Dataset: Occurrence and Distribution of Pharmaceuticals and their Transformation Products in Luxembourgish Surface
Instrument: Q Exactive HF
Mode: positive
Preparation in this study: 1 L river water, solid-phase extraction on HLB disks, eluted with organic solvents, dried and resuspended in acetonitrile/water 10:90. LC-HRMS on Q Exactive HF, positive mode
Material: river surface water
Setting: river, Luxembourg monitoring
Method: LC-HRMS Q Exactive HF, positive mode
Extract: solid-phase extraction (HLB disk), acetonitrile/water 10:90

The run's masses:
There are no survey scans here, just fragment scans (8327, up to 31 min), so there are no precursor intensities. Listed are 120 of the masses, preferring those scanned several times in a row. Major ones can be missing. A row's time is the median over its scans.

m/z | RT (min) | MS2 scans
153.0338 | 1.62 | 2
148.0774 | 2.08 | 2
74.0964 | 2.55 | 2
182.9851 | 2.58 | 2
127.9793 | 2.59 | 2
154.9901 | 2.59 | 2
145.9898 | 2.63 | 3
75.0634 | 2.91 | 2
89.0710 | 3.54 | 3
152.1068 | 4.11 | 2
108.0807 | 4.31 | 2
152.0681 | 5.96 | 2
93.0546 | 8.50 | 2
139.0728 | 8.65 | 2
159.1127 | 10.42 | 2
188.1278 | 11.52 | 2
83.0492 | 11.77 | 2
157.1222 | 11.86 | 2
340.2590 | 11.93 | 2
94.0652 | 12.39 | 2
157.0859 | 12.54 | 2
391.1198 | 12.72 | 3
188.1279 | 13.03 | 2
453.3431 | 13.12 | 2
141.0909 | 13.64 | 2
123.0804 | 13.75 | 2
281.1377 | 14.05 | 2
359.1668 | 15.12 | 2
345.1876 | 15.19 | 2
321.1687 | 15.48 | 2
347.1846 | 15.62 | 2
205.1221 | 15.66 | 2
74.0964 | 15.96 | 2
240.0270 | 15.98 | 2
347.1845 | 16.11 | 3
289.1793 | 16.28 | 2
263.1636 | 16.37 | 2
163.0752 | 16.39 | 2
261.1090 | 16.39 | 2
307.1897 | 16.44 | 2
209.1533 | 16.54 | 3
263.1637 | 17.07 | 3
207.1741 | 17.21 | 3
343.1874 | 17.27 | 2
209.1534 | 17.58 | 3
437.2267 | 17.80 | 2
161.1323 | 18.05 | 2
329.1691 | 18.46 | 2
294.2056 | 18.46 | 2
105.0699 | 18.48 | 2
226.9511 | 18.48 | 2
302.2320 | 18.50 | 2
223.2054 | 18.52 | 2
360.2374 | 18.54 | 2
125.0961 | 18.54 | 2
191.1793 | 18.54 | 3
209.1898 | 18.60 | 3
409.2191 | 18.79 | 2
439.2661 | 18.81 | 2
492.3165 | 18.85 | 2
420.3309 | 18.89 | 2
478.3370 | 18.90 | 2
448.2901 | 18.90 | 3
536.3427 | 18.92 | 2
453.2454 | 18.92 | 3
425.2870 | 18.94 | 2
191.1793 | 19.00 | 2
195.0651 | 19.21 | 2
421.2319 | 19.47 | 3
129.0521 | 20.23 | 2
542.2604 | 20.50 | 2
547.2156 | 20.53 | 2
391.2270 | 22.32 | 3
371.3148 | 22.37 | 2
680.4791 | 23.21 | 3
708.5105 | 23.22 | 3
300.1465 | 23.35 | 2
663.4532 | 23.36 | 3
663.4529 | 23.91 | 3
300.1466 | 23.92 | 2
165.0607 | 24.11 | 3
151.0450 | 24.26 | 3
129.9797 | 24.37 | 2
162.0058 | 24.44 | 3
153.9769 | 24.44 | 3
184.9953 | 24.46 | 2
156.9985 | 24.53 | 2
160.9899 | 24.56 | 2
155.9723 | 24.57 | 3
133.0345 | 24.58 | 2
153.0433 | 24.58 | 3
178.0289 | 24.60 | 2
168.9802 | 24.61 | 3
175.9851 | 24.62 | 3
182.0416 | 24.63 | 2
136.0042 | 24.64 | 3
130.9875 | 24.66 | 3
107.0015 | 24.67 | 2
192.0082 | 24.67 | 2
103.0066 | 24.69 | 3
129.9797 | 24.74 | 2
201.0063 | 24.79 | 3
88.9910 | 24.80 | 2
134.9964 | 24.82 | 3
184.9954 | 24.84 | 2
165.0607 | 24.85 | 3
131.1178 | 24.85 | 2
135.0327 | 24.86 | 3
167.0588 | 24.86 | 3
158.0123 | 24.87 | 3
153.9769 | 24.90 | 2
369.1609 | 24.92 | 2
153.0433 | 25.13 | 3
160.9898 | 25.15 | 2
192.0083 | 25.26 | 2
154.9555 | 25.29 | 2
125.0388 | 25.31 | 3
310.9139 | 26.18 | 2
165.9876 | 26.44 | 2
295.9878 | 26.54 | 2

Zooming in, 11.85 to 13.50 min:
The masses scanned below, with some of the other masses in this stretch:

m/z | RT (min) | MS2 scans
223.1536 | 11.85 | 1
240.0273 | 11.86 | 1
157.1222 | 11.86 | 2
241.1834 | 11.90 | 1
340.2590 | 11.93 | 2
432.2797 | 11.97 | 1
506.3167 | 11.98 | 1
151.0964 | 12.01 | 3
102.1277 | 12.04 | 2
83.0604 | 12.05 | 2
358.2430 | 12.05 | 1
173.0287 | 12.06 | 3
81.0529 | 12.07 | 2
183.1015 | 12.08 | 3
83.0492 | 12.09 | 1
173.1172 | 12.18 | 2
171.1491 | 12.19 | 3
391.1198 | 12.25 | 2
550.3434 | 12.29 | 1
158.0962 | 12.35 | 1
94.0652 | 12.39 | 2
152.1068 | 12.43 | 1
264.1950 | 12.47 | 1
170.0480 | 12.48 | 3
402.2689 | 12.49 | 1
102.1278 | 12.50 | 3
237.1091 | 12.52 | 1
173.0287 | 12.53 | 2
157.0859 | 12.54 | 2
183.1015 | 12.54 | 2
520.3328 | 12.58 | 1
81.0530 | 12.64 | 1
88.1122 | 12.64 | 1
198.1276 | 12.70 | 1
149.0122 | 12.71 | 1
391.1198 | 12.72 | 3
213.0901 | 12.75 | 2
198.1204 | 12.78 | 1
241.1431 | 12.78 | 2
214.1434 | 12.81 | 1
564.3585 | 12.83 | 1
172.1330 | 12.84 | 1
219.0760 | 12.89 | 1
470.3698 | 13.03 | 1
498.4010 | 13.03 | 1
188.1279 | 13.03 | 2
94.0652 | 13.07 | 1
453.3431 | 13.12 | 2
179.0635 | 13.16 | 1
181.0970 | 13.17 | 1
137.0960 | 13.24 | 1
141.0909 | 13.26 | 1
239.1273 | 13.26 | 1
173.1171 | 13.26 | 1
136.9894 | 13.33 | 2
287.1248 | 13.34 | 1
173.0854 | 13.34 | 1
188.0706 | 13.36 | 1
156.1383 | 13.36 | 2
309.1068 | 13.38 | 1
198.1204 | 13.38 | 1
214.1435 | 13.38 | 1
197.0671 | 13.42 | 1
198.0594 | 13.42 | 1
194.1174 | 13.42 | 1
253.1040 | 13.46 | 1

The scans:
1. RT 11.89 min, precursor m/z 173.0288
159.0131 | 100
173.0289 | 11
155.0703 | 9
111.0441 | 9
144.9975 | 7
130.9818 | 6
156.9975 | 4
Not annotated.

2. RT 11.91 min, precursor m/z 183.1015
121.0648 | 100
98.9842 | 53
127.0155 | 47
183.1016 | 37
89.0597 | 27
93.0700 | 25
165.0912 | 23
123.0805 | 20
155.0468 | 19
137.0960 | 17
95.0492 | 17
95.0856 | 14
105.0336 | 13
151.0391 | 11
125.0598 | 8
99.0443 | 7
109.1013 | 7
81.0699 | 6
C10H15O3+; most likely C10H14O3 as [M+H]+. No structure assigned. (p = 0.82).
Peak assignments: 81.0699 C6H9+; 89.0597 C4H9O2+; 93.0700 C7H9+; 95.0492 C6H7O+; 95.0856 C7H11+; 99.0443 C5H7O2+; 105.0336 C7H5O+; 109.1013 C8H13+; 121.0648 C8H9O+; 123.0805 C8H11O+; 125.0598 C7H9O2+; 137.0960 C9H13O+; 165.0912 C10H13O2+; 183.1016 C10H15O3+ precursor
Possible structures for C10H14O3 [M+H]+ (probability): 2-(2-phenoxyethoxy)ethanol, OCCOCCOc1ccccc1, p=0.22; something else, p=0.78

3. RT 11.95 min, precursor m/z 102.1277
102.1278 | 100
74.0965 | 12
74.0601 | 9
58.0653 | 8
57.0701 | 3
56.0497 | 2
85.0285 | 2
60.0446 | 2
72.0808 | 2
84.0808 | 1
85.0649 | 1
[M+H]+ of C6H15N; best candidate, uncertain: Triethylamine, CCN(CC)CC. (p = 0.56). Class: Organonitrogen compounds.
Peak assignments: 57.0701 C4H9+; 58.0653 C3H8N+; 72.0808 C4H10N+; 74.0965 C4H12N+; 102.1278 C6H16N+ precursor
Possible structures for C6H15N [M+H]+ (probability): Triethylamine, CCN(CC)CC, p=0.56; something else, p=0.44

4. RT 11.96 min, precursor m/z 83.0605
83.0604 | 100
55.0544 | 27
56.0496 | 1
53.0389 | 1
C4H7N2+; most likely C4H6N2 as [M+H]+. No structure assigned.

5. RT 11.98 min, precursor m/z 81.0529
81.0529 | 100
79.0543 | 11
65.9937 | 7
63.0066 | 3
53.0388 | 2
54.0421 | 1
Best ion formula, uncertain: C5H6N+. What was isolated is the M+1 isotope of that ion.

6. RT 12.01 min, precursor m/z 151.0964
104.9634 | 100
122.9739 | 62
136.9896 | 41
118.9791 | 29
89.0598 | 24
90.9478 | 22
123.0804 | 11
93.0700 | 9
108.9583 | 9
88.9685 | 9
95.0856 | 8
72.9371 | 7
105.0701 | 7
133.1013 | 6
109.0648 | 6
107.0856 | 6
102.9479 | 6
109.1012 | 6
C6H15O4+; most likely C6H14O4 as [M+H]+. No structure assigned. Much of the strong signal is not assigned to this ion.

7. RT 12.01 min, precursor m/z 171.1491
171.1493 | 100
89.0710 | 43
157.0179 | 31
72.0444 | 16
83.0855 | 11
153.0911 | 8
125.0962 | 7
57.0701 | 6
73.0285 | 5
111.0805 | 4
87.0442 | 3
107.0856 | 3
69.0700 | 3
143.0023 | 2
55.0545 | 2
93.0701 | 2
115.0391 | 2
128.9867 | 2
[M+H]+ of C9H18N2O; a weak lead is 3-Cyclohexyl-1,1-dimethylurea, CN(C)C(=O)NC1CCCCC1 or something close to it. (p = 0.57).
Peak assignments: 55.0545 C4H7+; 57.0701 C4H9+; 69.0700 C5H9+; 72.0444 C3H6NO+; 83.0855 C6H11+; 89.0710 C3H9N2O+; 93.0701 C7H9+; 107.0856 C8H11+; 111.0805 C7H11O+; 125.0962 C8H13O+; 171.1493 C9H19N2O+ precursor
Possible structures for C9H18N2O [M+H]+ (probability): 3-Cyclohexyl-1,1-dimethylurea, CN(C)C(=O)NC1CCCCC1, p=0.29; something else, p=0.71

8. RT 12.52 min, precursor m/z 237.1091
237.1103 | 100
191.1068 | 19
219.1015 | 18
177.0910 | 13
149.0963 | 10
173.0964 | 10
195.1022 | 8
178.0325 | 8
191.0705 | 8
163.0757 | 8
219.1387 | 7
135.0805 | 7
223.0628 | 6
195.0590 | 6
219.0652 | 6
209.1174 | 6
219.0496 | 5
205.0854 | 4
Best ion formula, uncertain: C11H18NaO4+. The call may need more than this one scan.

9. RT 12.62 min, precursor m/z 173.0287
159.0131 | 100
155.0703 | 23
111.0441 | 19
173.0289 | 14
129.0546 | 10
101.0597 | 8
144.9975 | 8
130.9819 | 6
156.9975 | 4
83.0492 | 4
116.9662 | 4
Unknown.

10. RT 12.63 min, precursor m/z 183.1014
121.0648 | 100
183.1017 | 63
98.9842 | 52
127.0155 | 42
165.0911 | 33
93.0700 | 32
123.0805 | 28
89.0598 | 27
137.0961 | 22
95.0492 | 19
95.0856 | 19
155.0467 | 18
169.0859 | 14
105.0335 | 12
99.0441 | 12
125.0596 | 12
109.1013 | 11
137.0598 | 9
C10H15O3+; most likely C10H14O3 as [M+H]+. No structure assigned. (p = 0.79).
Peak assignments: 89.0598 C4H9O2+; 93.0700 C7H9+; 95.0492 C6H7O+; 95.0856 C7H11+; 99.0441 C5H7O2+; 105.0335 C7H5O+; 109.1013 C8H13+; 121.0648 C8H9O+; 123.0805 C8H11O+; 125.0596 C7H9O2+; 137.0598 C8H9O2+; 137.0961 C9H13O+; 165.0911 C10H13O2+; 169.0859 C9H13O3+; 183.1017 C10H15O3+ precursor

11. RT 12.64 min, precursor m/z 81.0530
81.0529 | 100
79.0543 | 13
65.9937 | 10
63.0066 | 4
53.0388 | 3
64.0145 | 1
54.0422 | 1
Best ion formula, uncertain: C5H6N+. What was isolated is the M+1 isotope of that ion.

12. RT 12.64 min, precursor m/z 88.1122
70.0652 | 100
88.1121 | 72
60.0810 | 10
Composition C5H14N+; not identified further. This scan alone may not settle the call.

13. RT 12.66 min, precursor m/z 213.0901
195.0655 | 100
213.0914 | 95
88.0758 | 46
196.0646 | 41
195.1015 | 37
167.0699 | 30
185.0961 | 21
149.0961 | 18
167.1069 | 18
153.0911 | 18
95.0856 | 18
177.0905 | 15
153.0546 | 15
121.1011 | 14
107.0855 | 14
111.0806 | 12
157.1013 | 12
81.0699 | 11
Neutral losses: NH3 to 196.0646, CO to 185.0961. Fragments with one fitting formula: 157.1013 C12H13+, 149.0961 C10H13O+, 121.1011 C9H13+, 111.0806 C7H11O+, 107.0855 C8H11+, 95.0856 C7H11+, 88.0758 C4H10NO+, 81.0699 C6H9+.

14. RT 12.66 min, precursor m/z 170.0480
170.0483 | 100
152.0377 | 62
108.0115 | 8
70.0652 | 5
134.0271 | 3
[M+H]+ of C4H11NO4S; best candidate, uncertain: 2-(2-hydroxyethylamino)ethanesulfonic acid, O=S(=O)(O)CCNCCO. (p = 0.58).
Peak assignments: 70.0652 C4H8N+; 108.0115 C2H6NO2S+; 134.0271 C4H8NO2S+; 152.0377 C4H10NO3S+; 170.0483 C4H12NO4S+ precursor
Possible structures for C4H11NO4S [M+H]+ (probability): 2-(2-hydroxyethylamino)ethanesulfonic acid, O=S(=O)(O)CCNCCO, p=0.58; something else, p=0.42

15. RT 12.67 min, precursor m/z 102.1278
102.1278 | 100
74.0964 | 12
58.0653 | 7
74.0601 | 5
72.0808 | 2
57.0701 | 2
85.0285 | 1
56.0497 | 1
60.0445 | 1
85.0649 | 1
[M+H]+ of C6H15N, probably Triethylamine, CCN(CC)CC. (p = 0.75). Class: Organonitrogen compounds.
Peak assignments: 57.0701 C4H9+; 58.0653 C3H8N+; 72.0808 C4H10N+; 74.0964 C4H12N+; 102.1278 C6H16N+ precursor
Possible structures for C6H15N [M+H]+ (probability): Triethylamine, CCN(CC)CC, p=0.75; something else, p=0.25

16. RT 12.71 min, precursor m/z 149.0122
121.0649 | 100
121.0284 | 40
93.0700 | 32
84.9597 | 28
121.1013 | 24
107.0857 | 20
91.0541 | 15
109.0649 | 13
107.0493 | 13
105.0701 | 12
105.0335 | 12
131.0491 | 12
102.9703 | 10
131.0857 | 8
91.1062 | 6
Neutral losses: C2H6O to 102.9703.

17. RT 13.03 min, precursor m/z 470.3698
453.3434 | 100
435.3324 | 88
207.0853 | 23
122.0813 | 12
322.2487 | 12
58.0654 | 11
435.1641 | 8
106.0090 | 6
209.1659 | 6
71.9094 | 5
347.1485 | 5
C24H48N5O4+; most likely C24H44N4O4 as [M+NH4]+. No structure assigned. (p = 0.91).
Peak assignments: 58.0654 C3H8N+; 122.0813 C4H12NO3+; 209.1659 C12H21N2O+; 322.2487 C18H32N3O2+; 435.3324 C24H43N4O3+; 453.3434 C24H45N4O4+
Possible structures for C24H44N4O4 [M+NH4]+ (probability): O=C1CCCCC(=O)NCCCCCCNC(=O)CCCCC(=O)NCCCCCCN1, p=0.22; O=C1CCCCCNC(=O)CCCCCNC(=O)CCCCCNC(=O)CCCCCN1, p=0.11; something else, p=0.67

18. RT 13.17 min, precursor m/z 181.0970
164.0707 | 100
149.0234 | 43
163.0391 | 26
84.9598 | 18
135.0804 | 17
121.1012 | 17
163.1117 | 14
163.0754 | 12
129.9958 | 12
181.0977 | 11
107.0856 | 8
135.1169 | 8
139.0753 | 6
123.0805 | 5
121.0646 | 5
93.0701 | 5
Composition C9H13N2O2+; not identified further.

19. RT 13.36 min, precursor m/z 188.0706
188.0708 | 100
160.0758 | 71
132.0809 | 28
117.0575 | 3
Composition C11H10NO2+; not identified further. (p = 1.00).
Peak assignments: 132.0809 C9H10N+; 160.0758 C10H10NO+; 188.0708 C11H10NO2+ precursor

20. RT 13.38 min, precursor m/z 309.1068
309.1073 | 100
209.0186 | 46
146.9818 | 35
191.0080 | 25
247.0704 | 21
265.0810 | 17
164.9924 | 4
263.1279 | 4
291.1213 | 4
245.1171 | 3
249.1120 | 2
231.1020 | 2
C10H23NaO7P+; most likely C10H23O7P as [M+Na]+. No structure assigned. (p = 0.95).
Peak assignments: 146.9818 C2H5NaO4P+; 164.9924 C2H7NaO5P+; 191.0080 C4H9NaO5P+; 209.0186 C4H11NaO6P+; 247.0704 C8H17NaO5P+; 265.0810 C8H19NaO6P+; 309.1073 C10H23NaO7P+ precursor

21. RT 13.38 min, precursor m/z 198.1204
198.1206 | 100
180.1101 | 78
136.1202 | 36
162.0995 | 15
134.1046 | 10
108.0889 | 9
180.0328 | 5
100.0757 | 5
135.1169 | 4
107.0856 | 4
Composition C11H17O3+; not identified further. What was isolated is the M+1 isotope of that ion.

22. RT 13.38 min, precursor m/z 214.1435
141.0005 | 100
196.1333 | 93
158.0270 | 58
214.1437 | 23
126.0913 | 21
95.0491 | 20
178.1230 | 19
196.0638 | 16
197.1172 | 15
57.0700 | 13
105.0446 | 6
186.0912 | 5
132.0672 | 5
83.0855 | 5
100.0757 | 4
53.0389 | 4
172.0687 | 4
C11H20NO3+; most likely C11H19NO3 as [M+H]+. No structure assigned. This scan alone may not settle the call. (p = 0.78).
Peak assignments: 53.0389 C4H5+; 57.0700 C4H9+; 83.0855 C6H11+; 95.0491 C6H7O+; 100.0757 C5H10NO+; 126.0913 C7H12NO+; 178.1230 C11H16NO+; 196.1333 C11H18NO2+; 197.1172 C11H17O3+; 214.1437 C11H20NO3+ precursor

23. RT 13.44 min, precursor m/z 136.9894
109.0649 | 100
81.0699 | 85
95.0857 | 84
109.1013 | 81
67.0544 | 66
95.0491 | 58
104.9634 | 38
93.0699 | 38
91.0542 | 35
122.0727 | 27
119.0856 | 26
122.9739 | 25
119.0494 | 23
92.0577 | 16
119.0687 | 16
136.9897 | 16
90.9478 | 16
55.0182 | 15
Probably not a sample metabolite as such: iron adduct ion, FeC2H9O3+. This scan alone may not settle the call. (p = 0.95)

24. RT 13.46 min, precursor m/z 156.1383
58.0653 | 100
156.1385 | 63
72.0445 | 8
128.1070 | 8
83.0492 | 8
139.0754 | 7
[M+H]+ of C9H17NO; a weak lead is Triacetonamine, CC1(C)CC(=O)CC(C)(C)N1 or something close to it. (p = 0.66).
Peak assignments: 58.0653 C3H8N+; 72.0445 C3H6NO+; 83.0492 C5H7O+; 128.1070 C7H14NO+; 156.1385 C9H18NO+ precursor
Possible structures for C9H17NO [M+H]+ (probability): Triacetonamine, CC1(C)CC(=O)CC(C)(C)N1, p=0.44; something else, p=0.56

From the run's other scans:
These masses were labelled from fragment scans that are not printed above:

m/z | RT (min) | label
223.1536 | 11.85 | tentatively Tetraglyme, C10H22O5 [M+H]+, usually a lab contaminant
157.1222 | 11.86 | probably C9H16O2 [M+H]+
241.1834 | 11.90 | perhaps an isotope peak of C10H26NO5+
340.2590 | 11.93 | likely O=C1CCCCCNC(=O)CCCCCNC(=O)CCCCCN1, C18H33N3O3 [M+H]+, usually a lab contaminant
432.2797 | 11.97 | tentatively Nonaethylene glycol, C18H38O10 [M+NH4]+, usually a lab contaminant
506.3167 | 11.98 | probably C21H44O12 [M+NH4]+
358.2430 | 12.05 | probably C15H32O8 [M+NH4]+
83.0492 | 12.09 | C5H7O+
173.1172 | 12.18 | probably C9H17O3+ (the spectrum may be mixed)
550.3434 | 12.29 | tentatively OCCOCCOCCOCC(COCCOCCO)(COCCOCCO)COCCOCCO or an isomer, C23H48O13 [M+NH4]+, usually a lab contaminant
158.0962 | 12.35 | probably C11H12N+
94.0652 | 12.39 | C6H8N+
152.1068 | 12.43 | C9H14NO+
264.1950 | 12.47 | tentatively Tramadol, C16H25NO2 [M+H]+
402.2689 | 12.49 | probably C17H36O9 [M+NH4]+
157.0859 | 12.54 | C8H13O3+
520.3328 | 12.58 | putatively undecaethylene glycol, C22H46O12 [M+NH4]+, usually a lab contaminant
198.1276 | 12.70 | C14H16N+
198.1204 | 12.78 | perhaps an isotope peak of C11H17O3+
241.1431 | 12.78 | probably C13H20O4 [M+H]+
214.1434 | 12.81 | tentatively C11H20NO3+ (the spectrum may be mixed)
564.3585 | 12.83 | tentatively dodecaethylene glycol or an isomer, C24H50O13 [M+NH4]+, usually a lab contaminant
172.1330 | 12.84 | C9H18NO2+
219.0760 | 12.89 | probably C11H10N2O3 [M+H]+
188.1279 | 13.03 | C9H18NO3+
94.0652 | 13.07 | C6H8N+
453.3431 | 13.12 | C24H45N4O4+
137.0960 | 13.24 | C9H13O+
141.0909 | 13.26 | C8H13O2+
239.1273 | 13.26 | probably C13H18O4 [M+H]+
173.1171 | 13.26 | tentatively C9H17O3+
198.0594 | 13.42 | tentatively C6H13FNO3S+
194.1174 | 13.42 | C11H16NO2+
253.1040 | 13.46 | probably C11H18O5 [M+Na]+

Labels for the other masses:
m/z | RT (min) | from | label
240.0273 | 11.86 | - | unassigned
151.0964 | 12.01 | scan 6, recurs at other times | probably C6H14O4 [M+H]+ (the spectrum may be mixed) (perhaps background, or a peak's tail)
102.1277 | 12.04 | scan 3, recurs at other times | tentatively Triethylamine, C6H15N [M+H]+, usually a lab contaminant (perhaps background, or a peak's tail)
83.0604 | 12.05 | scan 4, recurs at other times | probably C4H6N2 [M+H]+ (perhaps background, or a peak's tail)
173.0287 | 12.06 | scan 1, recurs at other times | unassigned (perhaps background, or a peak's tail)
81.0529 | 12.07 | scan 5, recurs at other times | perhaps an isotope peak of C5H6N+ (perhaps background, or a peak's tail)
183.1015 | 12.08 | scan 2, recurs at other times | probably C10H14O3 [M+H]+ (perhaps background, or a peak's tail)
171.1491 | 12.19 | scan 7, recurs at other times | tentatively 3-Cyclohexyl-1,1-dimethylurea or an isomer, C9H18N2O [M+H]+ (perhaps background, or a peak's tail)
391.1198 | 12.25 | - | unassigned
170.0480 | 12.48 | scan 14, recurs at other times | tentatively 2-(2-hydroxyethylamino)ethanesulfonic acid, C4H11NO4S [M+H]+ (perhaps background, or a peak's tail)
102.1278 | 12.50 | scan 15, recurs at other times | likely Triethylamine, C6H15N [M+H]+, usually a lab contaminant (perhaps background, or a peak's tail)
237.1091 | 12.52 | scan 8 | tentatively C11H18NaO4+
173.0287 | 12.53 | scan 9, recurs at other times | unassigned (perhaps background, or a peak's tail)
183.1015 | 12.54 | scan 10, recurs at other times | probably C10H14O3 [M+H]+ (perhaps background, or a peak's tail)
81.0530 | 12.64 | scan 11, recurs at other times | perhaps an isotope peak of C5H6N+ (perhaps background, or a peak's tail)
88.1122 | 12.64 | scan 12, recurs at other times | probably C5H14N+ (perhaps background, or a peak's tail)
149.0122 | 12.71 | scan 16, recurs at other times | unassigned (perhaps background, or a peak's tail)
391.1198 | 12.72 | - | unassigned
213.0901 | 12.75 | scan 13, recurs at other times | unassigned (perhaps background, or a peak's tail)
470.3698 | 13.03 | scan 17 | probably C24H44N4O4 [M+NH4]+
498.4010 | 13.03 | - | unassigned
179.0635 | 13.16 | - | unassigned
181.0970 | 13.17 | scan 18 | probably C9H13N2O2+
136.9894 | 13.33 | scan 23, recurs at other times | probably an iron adduct ion (perhaps background, or a peak's tail)
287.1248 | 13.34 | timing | probably [M+H]+ of the molecule that gives 309.1068 (C10H23O7P)
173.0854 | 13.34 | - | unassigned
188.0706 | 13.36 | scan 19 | C11H10NO2+
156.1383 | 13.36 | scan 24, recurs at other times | tentatively Triacetonamine or an isomer, C9H17NO [M+H]+, usually a lab contaminant (perhaps background, or a peak's tail)
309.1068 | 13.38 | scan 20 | probably C10H23O7P [M+Na]+
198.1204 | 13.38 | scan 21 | perhaps an isotope peak of C11H17O3+
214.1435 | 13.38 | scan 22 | probably C11H19NO3 [M+H]+
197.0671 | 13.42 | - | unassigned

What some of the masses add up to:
- At 13.38 min, 2 masses probably come from one molecule, C10H23O7P: 309.1068 [M+Na]+ and 287.1248 [M+H]+.